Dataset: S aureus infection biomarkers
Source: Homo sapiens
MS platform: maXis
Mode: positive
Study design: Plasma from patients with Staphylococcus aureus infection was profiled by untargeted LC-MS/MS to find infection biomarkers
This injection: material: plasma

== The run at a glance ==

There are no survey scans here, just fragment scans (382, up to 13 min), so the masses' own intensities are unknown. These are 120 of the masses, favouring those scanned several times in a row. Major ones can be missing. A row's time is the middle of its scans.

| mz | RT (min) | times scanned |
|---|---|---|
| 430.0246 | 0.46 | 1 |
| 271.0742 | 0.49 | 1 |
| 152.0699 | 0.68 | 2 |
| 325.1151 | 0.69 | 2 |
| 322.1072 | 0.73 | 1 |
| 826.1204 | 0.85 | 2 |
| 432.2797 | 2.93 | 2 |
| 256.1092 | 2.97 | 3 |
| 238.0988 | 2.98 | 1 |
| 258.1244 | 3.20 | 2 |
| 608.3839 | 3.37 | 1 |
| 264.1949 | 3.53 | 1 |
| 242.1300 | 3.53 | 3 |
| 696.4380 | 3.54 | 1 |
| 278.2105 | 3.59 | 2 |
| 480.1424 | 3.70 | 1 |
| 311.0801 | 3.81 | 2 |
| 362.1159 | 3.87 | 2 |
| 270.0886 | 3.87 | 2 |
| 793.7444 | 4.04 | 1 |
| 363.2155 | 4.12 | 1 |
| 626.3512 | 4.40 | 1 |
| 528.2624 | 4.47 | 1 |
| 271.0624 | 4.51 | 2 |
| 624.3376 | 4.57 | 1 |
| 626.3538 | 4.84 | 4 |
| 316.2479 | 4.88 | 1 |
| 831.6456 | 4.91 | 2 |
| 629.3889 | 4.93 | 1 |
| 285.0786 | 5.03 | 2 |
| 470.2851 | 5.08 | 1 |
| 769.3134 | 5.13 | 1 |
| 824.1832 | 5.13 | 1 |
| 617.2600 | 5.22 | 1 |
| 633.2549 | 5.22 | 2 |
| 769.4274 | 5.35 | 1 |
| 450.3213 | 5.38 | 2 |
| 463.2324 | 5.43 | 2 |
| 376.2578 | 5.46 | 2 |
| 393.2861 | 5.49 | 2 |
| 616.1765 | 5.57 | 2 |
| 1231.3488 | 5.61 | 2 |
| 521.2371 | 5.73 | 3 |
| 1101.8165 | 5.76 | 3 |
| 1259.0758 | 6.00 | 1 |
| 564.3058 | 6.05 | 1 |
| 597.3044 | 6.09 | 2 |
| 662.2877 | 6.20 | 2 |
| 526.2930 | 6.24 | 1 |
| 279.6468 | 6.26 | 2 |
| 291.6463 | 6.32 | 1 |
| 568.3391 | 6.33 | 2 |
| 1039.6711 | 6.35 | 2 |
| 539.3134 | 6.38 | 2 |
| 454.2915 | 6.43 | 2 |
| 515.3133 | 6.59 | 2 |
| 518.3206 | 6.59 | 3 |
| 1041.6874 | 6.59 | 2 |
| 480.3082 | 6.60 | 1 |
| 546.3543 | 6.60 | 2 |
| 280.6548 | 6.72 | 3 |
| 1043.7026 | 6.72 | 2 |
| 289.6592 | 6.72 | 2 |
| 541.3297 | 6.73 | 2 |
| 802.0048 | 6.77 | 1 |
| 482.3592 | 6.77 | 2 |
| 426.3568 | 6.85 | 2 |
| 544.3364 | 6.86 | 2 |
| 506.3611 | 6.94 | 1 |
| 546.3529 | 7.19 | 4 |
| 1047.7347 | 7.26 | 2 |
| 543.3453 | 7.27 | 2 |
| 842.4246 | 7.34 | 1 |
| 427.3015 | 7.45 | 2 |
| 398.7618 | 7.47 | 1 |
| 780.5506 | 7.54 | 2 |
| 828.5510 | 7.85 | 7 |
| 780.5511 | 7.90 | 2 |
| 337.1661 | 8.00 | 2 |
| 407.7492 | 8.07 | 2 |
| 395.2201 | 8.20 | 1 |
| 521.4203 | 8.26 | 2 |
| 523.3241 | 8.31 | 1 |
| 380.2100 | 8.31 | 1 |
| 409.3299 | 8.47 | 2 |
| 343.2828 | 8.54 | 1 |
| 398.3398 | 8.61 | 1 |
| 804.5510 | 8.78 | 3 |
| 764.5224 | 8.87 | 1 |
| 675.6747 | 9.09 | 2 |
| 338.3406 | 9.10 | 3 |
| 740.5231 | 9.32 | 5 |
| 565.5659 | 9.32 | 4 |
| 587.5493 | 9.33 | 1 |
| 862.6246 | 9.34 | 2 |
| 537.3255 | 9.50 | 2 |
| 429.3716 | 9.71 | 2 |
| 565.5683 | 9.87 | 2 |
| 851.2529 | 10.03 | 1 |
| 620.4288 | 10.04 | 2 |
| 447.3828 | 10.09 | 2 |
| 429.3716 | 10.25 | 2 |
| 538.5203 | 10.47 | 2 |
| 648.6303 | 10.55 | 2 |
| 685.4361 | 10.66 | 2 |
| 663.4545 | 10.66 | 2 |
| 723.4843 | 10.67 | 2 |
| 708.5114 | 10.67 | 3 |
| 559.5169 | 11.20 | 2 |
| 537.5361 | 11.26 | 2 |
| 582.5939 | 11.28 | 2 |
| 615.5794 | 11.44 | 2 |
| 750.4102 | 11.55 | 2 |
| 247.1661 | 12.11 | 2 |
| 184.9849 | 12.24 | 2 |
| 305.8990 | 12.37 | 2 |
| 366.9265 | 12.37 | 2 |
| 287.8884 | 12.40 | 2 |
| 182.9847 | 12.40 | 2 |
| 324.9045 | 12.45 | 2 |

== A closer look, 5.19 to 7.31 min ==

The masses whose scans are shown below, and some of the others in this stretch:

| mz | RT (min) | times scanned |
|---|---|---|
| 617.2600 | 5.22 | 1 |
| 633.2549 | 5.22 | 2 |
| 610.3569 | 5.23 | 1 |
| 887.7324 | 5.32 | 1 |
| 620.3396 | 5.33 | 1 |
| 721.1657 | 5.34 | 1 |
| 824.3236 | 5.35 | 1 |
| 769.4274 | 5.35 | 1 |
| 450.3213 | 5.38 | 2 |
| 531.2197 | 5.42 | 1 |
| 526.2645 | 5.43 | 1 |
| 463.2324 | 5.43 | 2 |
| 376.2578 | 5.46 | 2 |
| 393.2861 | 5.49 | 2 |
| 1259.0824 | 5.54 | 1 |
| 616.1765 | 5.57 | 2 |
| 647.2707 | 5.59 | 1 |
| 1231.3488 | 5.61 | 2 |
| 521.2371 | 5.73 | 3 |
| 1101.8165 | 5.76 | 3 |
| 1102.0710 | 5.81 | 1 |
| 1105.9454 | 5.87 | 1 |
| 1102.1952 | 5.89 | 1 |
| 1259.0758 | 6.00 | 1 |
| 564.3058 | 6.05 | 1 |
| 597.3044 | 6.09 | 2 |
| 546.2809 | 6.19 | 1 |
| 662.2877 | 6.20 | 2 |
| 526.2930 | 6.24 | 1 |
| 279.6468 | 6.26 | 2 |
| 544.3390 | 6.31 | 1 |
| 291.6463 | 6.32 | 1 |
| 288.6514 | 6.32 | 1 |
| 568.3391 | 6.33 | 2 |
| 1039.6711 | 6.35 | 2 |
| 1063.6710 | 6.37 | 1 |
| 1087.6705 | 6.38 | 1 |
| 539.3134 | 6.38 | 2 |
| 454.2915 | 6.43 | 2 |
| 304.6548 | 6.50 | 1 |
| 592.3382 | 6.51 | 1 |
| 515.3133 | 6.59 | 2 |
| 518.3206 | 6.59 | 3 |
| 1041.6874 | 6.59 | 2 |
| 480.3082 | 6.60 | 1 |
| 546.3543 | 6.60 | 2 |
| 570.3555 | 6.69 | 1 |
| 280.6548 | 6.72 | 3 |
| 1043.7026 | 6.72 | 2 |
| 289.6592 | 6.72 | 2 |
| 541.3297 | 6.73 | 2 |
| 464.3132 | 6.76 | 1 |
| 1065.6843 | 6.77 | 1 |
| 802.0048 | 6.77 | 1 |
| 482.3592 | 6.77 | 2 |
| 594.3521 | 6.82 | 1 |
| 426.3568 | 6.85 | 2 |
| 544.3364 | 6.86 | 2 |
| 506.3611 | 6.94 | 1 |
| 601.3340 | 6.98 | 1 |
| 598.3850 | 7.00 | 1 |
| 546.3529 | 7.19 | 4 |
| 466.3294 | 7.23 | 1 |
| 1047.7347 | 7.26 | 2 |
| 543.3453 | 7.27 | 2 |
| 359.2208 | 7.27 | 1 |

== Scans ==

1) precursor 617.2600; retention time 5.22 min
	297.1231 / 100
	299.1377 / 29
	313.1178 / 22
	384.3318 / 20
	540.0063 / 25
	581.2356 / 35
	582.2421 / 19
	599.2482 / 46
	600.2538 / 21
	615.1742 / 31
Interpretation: Ion formula probably C33H37N4O8+.
Peak formulas, by exact mass: m/z 297.1231 C17H17N2O3+ | m/z 299.1377 C17H19N2O3+ | m/z 313.1178 C17H17N2O4+ | m/z 581.2356 C33H33N4O6+ (2 H2O lost) | m/z 582.2421 C33H34N4O6+• | m/z 599.2482 C33H35N4O7+ (H2O lost)

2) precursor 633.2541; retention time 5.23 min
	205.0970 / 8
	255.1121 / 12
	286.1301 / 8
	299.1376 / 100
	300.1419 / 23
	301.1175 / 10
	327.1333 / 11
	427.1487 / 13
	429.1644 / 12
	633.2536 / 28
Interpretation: Ion formula probably C33H37N4O9+.
Peak formulas, by exact mass: m/z 205.0970 C11H13N2O2+ | m/z 255.1121 C15H15N2O2+ | m/z 299.1376 C17H19N2O3+ | m/z 301.1175 C16H17N2O4+ | m/z 327.1333 C18H19N2O4+ | m/z 427.1487 C22H23N2O7+ | m/z 429.1644 C22H25N2O7+ | m/z 633.2536 C33H37N4O9+ (precursor)

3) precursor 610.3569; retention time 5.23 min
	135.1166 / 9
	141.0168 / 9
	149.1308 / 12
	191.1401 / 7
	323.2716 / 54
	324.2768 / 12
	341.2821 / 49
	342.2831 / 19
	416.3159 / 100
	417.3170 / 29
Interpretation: Tentatively CC(CCC(=O)NCC(=O)O)C1CCC2C3CCC4CC(OC5OC(C(=O)O)C(O)C(O)C5O)CCC4(C)C3CCC12C or a related isomer (C32H51NO10, [M+H]+). Likely class: Steroids and steroid derivatives.
Peak formulas, by exact mass: m/z 135.1166 C10H15+ | m/z 141.0168 C6H5O4+ | m/z 149.1308 C11H17+ | m/z 323.2716 C24H35+ | m/z 341.2821 C24H37O+ | m/z 416.3159 C26H42NO3+

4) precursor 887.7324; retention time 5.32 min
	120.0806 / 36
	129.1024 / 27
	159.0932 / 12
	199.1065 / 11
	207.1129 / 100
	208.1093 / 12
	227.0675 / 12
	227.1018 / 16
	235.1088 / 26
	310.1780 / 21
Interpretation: By mass alone: 129.1024 C6H13N2O+, 120.0806 C8H10N+. Often a marker: 120.0806 (phenylalanine immonium); isomers are possible.

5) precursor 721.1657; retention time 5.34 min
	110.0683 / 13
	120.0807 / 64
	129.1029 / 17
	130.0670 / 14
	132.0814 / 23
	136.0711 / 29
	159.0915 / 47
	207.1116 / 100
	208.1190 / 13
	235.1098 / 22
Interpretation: By mass alone: 132.0814 C9H10N+, 120.0807 C8H10N+. Often a marker: 120.0807 (phenylalanine immonium); isomers are possible.

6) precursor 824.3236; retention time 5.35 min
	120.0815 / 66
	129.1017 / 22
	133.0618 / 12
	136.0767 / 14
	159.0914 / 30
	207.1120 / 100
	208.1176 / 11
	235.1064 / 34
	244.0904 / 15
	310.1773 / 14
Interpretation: Unknown.

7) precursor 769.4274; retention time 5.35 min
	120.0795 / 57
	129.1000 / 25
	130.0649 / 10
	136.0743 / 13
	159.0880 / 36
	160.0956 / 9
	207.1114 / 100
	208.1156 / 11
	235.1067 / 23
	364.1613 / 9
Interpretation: By mass alone: 130.0649 C9H8N+.

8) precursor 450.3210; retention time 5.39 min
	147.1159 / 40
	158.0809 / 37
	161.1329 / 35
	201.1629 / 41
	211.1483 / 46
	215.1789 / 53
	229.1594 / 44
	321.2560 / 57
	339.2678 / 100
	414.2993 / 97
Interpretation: Likely Glycoursodeoxycholic acid, CC(CCC(=O)NCC(=O)O)C1CCC2C3C(O)CC4CC(O)CCC4(C)C3CCC12C (C26H43NO5, [M+H]+). Likely class: Steroids and steroid derivatives.
Peak formulas, by exact mass: m/z 147.1159 C11H15+ | m/z 158.0809 C7H12NO3+ (piece *C(C)CCC(=O)NCC(=O)O) | m/z 161.1329 C12H17+ | m/z 201.1629 C15H21+ | m/z 211.1483 C16H19+ | m/z 215.1789 C16H23+ | m/z 229.1594 C16H21O+ | m/z 321.2560 C24H33+ | m/z 339.2678 C24H35O+ | m/z 414.2993 C26H40NO3+ (2 H2O lost)
Possible structures for C26H43NO5 [M+H]+ (probability): Glycoursodeoxycholic acid, CC(CCC(=O)NCC(=O)O)C1CCC2C3C(O)CC4CC(O)CCC4(C)C3CCC12C, p=82% | glycodeoxycholic acid, CC(CCC(=O)NCC(=O)O)C1CCC2C3CCC4CC(O)CCC4(C)C3CC(O)C12C, p=3% | not listed, p=15%

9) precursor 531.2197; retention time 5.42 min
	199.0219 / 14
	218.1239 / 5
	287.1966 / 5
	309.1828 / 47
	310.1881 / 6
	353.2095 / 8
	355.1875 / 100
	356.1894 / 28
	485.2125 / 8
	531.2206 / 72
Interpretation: Ion C26H36NaO10+, likely [M+Na]+ of C26H36O10; structure open.
Peak formulas, by exact mass: m/z 287.1966 C17H28NaO2+ | m/z 355.1875 C20H28NaO4+ | m/z 485.2125 C25H34NaO8+ (CH2O2 lost) | m/z 531.2206 C26H36NaO10+ (precursor)

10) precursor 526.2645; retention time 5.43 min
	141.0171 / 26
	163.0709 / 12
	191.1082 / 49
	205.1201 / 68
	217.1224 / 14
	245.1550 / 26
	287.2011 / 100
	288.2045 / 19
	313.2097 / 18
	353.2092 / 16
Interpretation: Appears at about the same time as scan 9, and the two masses fit one molecule, C26H36O10, as [M+Na]+ there and [M+NH4]+ here. That would make the ion C26H40NO10+.
Peak formulas, by exact mass: m/z 141.0171 C6H5O4+ | m/z 205.1201 C13H17O2+ | m/z 217.1224 C14H17O2+ | m/z 287.2011 C19H27O2+ | m/z 353.2092 C23H29O3+

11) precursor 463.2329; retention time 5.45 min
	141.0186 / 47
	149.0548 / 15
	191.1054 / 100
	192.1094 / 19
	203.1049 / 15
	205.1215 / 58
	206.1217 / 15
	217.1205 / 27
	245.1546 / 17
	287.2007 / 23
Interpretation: Ion formula C25H35O8+; adduct and structure open.
Peak formulas, by exact mass: m/z 141.0186 C6H5O4+ | m/z 191.1054 C12H15O2+ | m/z 203.1049 C13H15O2+ | m/z 205.1215 C13H17O2+ | m/z 217.1205 C14H17O2+ | m/z 287.2007 C19H27O2+

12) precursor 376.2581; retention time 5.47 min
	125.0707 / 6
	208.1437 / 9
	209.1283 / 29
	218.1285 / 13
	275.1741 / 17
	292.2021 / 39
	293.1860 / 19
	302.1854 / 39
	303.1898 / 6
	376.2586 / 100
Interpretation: Likely CC(C)(C)C(=O)Nc1cc(NC(=O)C(C)(C)C)cc(NC(=O)C(C)(C)C)c1 (C21H33N3O3, [M+H]+). Likely class: Benzene and substituted derivatives.
Peak formulas, by exact mass: m/z 125.0707 C6H9N2O+ | m/z 208.1437 C11H18N3O+ | m/z 209.1283 C11H17N2O2+ | m/z 218.1285 C12H16N3O+ | m/z 275.1741 C16H23N2O2+ (piece *c1cc(NC(=O)C(C)(C)C)cc(NC(=O)C(C)(C)C)c1) | m/z 293.1860 C16H25N2O3+ (C5H9N lost) | m/z 302.1854 C17H24N3O2+ (C4H10O lost) | m/z 376.2586 C21H34N3O3+ (precursor)
Possible structures for C21H33N3O3 [M+H]+ (probability): CC(C)(C)C(=O)Nc1cc(NC(=O)C(C)(C)C)cc(NC(=O)C(C)(C)C)c1, p=71% | not listed, p=29%

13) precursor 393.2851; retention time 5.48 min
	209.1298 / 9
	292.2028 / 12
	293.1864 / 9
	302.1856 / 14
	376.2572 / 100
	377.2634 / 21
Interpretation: Appears at about the same time as scan 12, and together they fit one molecule, C21H33N3O3, as [M+H]+ there and [M+NH4]+ here. Tentatively CC(C)(C)C(=O)Nc1cc(NC(=O)C(C)(C)C)cc(NC(=O)C(C)(C)C)c1 (C21H33N3O3, [M+NH4]+). Likely class: Benzene and substituted derivatives.
Peak formulas, by exact mass: m/z 293.1864 C16H25N2O3+ | m/z 302.1856 C19H26O3+• | m/z 376.2572 C21H34N3O3+ (NH3 lost)
Possible structures for C21H33N3O3 [M+NH4]+ (probability): CC(C)(C)C(=O)Nc1cc(NC(=O)C(C)(C)C)cc(NC(=O)C(C)(C)C)c1, p=67% | N-[3,5-bis(2-methylbutanoylamino)phenyl]-2-methylbutanamide, CCC(C)C(=O)Nc1cc(NC(=O)C(C)CC)cc(NC(=O)C(C)CC)c1, p=5% | not listed, p=28%

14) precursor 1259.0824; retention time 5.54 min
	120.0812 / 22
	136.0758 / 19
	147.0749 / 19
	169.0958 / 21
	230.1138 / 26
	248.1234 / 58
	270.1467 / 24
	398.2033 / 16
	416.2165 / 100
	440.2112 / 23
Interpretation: By mass alone: 147.0749 C5H11N2O3+, 136.0758 C8H10NO+, 120.0812 C8H10N+. Often a marker: 136.0758 (tyrosine immonium), 120.0812 (phenylalanine immonium); isomers are possible.

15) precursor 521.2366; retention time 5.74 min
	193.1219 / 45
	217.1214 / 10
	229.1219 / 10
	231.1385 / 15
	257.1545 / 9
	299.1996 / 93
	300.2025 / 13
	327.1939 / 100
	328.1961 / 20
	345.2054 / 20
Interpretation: Tentatively CCCCCc1cc(O)c2c(c1)OC(C)(C)C1CCC(C(=O)OC3OC(C(=O)O)C(O)C(O)C3O)=CC21 or a related isomer (C27H36O10, [M+H]+).
Peak formulas, by exact mass: m/z 193.1219 C12H17O2+ | m/z 217.1214 C14H17O2+ | m/z 229.1219 C15H17O2+ | m/z 231.1385 C15H19O2+ | m/z 299.1996 C20H27O2+ | m/z 327.1939 C21H27O3+ | m/z 345.2054 C21H29O4+

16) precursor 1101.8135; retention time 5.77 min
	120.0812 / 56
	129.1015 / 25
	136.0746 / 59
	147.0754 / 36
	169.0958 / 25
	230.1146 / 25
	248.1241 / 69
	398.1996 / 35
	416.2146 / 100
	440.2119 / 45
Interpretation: By mass alone: 147.0754 C5H11N2O3+, 120.0812 C8H10N+. Often a marker: 120.0812 (phenylalanine immonium); isomers are possible.

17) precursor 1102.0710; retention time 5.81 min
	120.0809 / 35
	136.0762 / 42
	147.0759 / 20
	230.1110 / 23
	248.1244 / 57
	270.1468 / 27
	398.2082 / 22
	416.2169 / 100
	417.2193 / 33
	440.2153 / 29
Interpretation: By mass alone: 136.0762 C8H10NO+, 120.0809 C8H10N+. Often a marker: 136.0762 (tyrosine immonium), 120.0809 (phenylalanine immonium); isomers are possible.

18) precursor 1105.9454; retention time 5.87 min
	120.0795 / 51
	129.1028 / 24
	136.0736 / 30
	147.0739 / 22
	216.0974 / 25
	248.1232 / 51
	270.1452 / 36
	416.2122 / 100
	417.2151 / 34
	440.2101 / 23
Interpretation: By mass alone: 129.1028 C6H13N2O+.

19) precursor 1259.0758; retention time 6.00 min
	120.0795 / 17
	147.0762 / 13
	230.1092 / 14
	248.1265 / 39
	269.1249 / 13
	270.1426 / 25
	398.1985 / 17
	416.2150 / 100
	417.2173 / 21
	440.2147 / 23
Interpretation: Not annotated.

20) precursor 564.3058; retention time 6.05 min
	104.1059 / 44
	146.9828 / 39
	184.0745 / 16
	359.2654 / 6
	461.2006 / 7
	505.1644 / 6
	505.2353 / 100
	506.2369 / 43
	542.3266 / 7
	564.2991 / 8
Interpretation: Ion formula C28H48NNaO7P+; adduct and structure open. Likely class: Glycerophospholipids.
Peak formulas, by exact mass: m/z 104.1059 C5H14NO+ | m/z 146.9828 C4H4O4P+ | m/z 359.2654 C18H41NaO3P+ | m/z 564.2991 C28H48NNaO7P+ (precursor)

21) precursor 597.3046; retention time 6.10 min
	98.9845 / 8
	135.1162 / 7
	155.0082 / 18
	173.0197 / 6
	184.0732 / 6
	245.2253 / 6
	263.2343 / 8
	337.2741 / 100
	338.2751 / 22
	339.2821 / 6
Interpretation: A weak lead: LPI 18:2, C27H49O12P, [M+H]+.
Peak formulas, by exact mass: m/z 98.9845 H4O4P+ | m/z 135.1162 C10H15+ | m/z 173.0197 C3H10O6P+ | m/z 245.2253 C18H29+ | m/z 263.2343 C18H31O+ | m/z 337.2741 C21H37O3+

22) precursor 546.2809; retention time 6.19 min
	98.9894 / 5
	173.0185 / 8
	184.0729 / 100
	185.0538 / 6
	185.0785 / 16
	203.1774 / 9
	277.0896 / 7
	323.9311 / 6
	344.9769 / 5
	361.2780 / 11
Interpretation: Ion C26H45NO9P+, likely [M+H]+ of C26H44NO9P; structure open. Likely class: Glycerophospholipids. A better scan would help confirm this.
Peak formulas, by exact mass: m/z 184.0729 C5H15NO4P+ | m/z 203.1774 C15H23+

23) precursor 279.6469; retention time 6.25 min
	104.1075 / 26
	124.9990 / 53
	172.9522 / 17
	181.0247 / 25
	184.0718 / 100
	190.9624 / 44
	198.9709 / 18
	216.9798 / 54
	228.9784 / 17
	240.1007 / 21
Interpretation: No annotation.

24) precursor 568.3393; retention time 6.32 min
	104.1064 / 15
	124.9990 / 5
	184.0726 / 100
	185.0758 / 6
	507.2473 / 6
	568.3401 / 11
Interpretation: [M+H]+ of LPC 22:6, C30H50NO7P (rule-based lipid annotation).
Peak formulas, by exact mass: m/z 104.1064 C5H14NO+ | m/z 124.9990 C2H6O4P+ | m/z 184.0726 C5H15NO4P+ | m/z 568.3401 C30H51NO7P+ (precursor)

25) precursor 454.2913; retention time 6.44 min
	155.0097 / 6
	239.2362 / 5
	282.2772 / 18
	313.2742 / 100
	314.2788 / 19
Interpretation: lysophosphatidylethanolamine; LPE 16:0; C21H44NO7P; [M+H]+. Branching and the place of the chain on the backbone are not determined.
Peak formulas, by exact mass: m/z 155.0097 C3H8O5P+ | m/z 239.2362 C16H31O+ | m/z 282.2772 C18H36NO+ | m/z 313.2742 C19H37O3+

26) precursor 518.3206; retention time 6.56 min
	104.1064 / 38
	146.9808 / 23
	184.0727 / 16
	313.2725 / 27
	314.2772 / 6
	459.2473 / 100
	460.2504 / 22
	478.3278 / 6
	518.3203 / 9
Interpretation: Tentative: LPC 16:0 (C24H50NO7P, [M+Na]+). The spectrum gives chain length, not branching or attachment site. Belongs to lysophosphatidylcholine.
Peak formulas, by exact mass: m/z 104.1064 C5H14NO+ | m/z 146.9808 C2H5NaO4P+ | m/z 313.2725 C19H37O3+ | m/z 459.2473 C21H41NaO7P+ (C3H9N lost) | m/z 518.3203 C24H50NNaO7P+ (precursor)

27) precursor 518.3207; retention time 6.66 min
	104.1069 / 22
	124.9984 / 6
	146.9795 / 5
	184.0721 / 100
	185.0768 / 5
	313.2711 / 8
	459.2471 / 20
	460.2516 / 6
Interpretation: Ion formula C24H50NNaO7P+; adduct and structure open. Likely class: Glycerophospholipids.
Peak formulas, by exact mass: m/z 104.1069 C5H14NO+ | m/z 313.2711 C19H37O3+ | m/z 459.2471 C21H41NaO7P+ (C3H9N lost)

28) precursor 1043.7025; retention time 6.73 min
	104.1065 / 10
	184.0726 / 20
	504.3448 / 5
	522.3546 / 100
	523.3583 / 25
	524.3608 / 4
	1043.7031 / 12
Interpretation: Ion formula C52H105N2O14P2+; adduct and structure open. Much of the strong signal is not assigned to this ion.

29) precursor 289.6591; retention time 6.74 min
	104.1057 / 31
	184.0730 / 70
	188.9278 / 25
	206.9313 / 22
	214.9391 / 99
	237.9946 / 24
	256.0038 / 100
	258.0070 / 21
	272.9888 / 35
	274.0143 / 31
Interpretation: No confident match or formula.

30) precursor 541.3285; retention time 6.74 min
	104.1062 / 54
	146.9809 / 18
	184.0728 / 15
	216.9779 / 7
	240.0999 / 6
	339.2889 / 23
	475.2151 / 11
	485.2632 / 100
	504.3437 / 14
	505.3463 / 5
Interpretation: Neutral losses: C4H8 to 485.2632. By mass alone: 104.1062 C5H14NO+. Often a marker: 104.1062 (choline); isomers are possible.

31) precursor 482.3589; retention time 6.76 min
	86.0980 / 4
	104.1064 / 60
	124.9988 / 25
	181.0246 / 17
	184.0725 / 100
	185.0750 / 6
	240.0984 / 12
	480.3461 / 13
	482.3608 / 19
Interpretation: [M+H]+ of C24H52NO6P. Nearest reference: LPC O-16:0; the fit is partial. (ether lysophosphatidylcholine).
Peak formulas, by exact mass: m/z 104.1064 C5H14NO+ | m/z 124.9988 C2H6O4P+ | m/z 181.0246 C5H10O5P+ | m/z 184.0725 C5H15NO4P+ | m/z 240.0984 C8H19NO5P+ | m/z 482.3608 C24H53NO6P+ (precursor)

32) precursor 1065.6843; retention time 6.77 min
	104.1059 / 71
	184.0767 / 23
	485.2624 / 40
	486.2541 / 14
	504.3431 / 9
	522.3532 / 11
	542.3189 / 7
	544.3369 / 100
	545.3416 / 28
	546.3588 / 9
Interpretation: Ion formula C52H104N2NaO14P2+; adduct and structure open. Likely class: Glycerophospholipids.
Peak formulas, by exact mass: m/z 104.1059 C5H14NO+

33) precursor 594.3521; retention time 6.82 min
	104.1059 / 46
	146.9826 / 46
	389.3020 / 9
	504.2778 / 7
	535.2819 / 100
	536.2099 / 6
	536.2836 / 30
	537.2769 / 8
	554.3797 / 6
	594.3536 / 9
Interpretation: Ion formula probably C30H54NNaO7P+.

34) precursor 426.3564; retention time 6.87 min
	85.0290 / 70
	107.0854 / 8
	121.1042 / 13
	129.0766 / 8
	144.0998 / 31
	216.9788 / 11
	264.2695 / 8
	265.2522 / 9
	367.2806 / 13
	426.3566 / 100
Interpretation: Fragments are those of a acylcarnitine. Mass fits CAR 18:1, C25H47NO4, as [M+H]+. The chain is known only by its carbons and double bonds.
Peak formulas, by exact mass: m/z 85.0290 C4H5O2+ | m/z 107.0854 C8H11+ | m/z 265.2522 C18H33O+ | m/z 367.2806 C22H39O4+ (C3H9N lost) | m/z 426.3566 C25H48NO4+ (precursor)

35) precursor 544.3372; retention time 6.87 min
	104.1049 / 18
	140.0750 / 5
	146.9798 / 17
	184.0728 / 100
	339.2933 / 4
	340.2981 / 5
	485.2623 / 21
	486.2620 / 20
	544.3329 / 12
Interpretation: Ion formula C26H52NNaO7P+; adduct and structure open. Likely class: Glycerophospholipids.
Peak formulas, by exact mass: m/z 485.2623 C23H43NaO7P+ (C3H9N lost) | m/z 544.3329 C26H52NNaO7P+ (precursor)

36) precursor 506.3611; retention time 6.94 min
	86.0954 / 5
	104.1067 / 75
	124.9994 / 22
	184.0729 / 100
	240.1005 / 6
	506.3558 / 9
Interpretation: A weak lead: LPC O-18:2, C26H52NO6P, [M+H]+.
Peak formulas, by exact mass: m/z 86.0954 C5H12N+ | m/z 104.1067 C5H14NO+ | m/z 124.9994 C2H6O4P+ | m/z 184.0729 C5H15NO4P+ | m/z 506.3558 C26H53NO6P+ (precursor)

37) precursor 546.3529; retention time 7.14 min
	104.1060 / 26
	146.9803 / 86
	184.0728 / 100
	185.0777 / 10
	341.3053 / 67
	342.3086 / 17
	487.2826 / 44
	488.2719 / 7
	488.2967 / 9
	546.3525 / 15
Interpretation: Ion formula C26H54NNaO7P+; adduct and structure open. Likely class: Glycerophospholipids.
Peak formulas, by exact mass: m/z 104.1060 C5H14NO+ | m/z 146.9803 C2H5NaO4P+ | m/z 341.3053 C21H41O3+ | m/z 488.2719 C22H44NNaO7P+ (C4H10 lost) | m/z 546.3525 C26H54NNaO7P+ (precursor)

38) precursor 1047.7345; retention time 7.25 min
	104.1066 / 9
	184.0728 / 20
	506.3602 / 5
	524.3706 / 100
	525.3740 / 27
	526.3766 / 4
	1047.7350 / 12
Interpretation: Ion formula C52H109N2O14P2+; adduct and structure open. Much of the strong signal is not assigned to this ion.

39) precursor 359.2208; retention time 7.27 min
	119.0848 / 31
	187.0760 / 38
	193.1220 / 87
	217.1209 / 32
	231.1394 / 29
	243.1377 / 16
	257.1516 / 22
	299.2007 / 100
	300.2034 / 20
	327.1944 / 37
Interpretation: Ion C22H31O4+, likely [M+H]+ of C22H30O4; structure open.
Peak formulas, by exact mass: m/z 119.0848 C9H11+ | m/z 193.1220 C12H17O2+ | m/z 217.1209 C14H17O2+ | m/z 243.1377 C16H19O2+ | m/z 257.1516 C17H21O2+ | m/z 299.2007 C20H27O2+ (C2H4O2 lost) | m/z 327.1944 C21H27O3+ (CH4O lost)
Possible structures for C22H30O4 [M+H]+ (probability): CCCCCc1cc(O)c2c(c1)OC(C)(C)C1=CCCC(C(=O)OC)C12, p=10% | CCCCCc1cc(O)c2c(c1)OC(C)(C)C1CCC(C(=O)OC)=CC21 (in silico), p=10% | C=C(C(=O)OC)C1CCC(C)=CC1c1c(O)cc(CCCCC)cc1O, p=7% | not listed, p=73%

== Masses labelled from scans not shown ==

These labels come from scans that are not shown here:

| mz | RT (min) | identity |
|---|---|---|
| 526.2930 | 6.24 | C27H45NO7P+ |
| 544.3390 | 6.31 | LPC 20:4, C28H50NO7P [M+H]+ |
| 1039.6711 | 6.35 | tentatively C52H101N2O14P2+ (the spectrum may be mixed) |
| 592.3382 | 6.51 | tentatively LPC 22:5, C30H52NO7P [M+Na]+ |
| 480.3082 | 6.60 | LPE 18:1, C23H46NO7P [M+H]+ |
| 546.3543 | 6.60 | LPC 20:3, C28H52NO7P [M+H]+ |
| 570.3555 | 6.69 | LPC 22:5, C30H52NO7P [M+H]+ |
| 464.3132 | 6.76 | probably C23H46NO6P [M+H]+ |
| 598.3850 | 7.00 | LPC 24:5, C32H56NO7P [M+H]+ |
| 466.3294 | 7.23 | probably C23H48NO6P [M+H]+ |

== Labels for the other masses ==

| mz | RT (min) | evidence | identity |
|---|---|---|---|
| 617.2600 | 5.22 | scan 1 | tentatively C33H37N4O8+ |
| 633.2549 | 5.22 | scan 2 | tentatively C33H37N4O9+ |
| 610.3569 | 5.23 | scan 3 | tentatively CC(CCC(=O)NCC(=O)O)C1CCC2C3CCC4CC(OC5OC(C(=O)O)C(O)C(O)C5O)CCC4(C)C3CCC12C or an isomer, C32H51NO10 [M+H]+ |
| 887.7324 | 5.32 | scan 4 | unknown |
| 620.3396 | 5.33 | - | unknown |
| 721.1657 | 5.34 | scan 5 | unknown |
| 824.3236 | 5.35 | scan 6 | unknown |
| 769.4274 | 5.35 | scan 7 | unknown |
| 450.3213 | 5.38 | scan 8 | likely Glycoursodeoxycholic acid, C26H43NO5 [M+H]+ |
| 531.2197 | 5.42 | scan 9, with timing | probably [M+Na]+ of the molecule that gives 526.2645 (C26H36O10) |
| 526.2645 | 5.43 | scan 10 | probably C26H36O10 [M+NH4]+ |
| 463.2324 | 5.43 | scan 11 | C25H35O8+ |
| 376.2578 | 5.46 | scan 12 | likely CC(C)(C)C(=O)Nc1cc(NC(=O)C(C)(C)C)cc(NC(=O)C(C)(C)C)c1, C21H33N3O3 [M+H]+, usually a lab contaminant |
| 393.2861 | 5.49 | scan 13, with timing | probably [M+NH4]+ of the molecule that gives 376.2578 (C21H33N3O3), usually a lab contaminant |
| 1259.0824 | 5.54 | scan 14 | unknown |
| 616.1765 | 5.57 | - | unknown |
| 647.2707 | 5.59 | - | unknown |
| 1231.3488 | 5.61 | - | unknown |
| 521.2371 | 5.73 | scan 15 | tentatively CCCCCc1cc(O)c2c(c1)OC(C)(C)C1CCC(C(=O)OC3OC(C(=O)O)C(O)C(O)C3O)=CC21 or an isomer, C27H36O10 [M+H]+ |
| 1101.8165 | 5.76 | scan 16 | unknown |
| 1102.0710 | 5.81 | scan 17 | unknown |
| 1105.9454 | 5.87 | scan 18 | unknown |
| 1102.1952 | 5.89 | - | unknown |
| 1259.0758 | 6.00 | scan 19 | unknown |
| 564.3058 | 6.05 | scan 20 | C28H48NNaO7P+ |
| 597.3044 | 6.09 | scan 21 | tentatively LPI 18:2, C27H49O12P [M+H]+ |
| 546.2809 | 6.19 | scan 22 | probably C26H44NO9P [M+H]+ |
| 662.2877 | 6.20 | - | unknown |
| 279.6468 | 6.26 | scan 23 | unknown |
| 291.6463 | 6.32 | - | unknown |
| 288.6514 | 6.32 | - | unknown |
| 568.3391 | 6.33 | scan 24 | LPC 22:6, C30H50NO7P [M+H]+ |
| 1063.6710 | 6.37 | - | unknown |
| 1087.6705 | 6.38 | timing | probably [2M+H]+ of the molecule that gives 544.3390 (LPC 20:4) |
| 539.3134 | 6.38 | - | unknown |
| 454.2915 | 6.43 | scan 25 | LPE 16:0, C21H44NO7P [M+H]+ |
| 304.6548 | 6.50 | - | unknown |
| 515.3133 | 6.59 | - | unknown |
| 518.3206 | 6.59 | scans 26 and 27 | tentatively LPC 16:0 or an isomer, C24H50NO7P [M+Na]+ |
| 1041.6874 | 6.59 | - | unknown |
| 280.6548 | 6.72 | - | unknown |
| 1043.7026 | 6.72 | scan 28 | probably C52H105N2O14P2+ (the spectrum may be mixed) |
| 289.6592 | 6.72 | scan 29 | unknown |
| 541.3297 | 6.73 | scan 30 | unknown |
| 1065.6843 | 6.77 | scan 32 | C52H104N2NaO14P2+ |
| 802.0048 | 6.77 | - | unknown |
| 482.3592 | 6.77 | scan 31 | tentatively LPC O-16:0 or an isomer, C24H52NO6P [M+H]+ |
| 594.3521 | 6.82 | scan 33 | tentatively C30H54NNaO7P+ |
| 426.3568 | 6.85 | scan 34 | CAR 18:1, C25H47NO4 [M+H]+ |
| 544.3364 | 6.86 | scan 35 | C26H52NNaO7P+ |
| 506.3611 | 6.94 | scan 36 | tentatively LPC O-18:2, C26H52NO6P [M+H]+ |
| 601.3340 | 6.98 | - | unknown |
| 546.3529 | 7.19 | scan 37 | C26H54NNaO7P+ |
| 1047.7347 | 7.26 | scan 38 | probably C52H109N2O14P2+ (the spectrum may be mixed) |
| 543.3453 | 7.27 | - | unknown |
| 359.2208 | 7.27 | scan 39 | probably C22H30O4 [M+H]+ |

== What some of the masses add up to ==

- At 5.43 min, 2 masses probably come from one molecule, C26H36O10: 526.2645 [M+NH4]+ and 531.2197 [M+Na]+.
- At 5.46 min, 2 masses probably come from one molecule, likely CC(C)(C)C(=O)Nc1cc(NC(=O)C(C)(C)C)cc(NC(=O)C(C)(C)C)c1 (C21H33N3O3), usually a lab contaminant: 376.2578 [M+H]+ and 393.2861 [M+NH4]+.
- At 6.31 min, 2 masses probably come from one molecule, LPC 20:4 (C28H50NO7P): 544.3390 [M+H]+ and 1087.6705 [2M+H]+.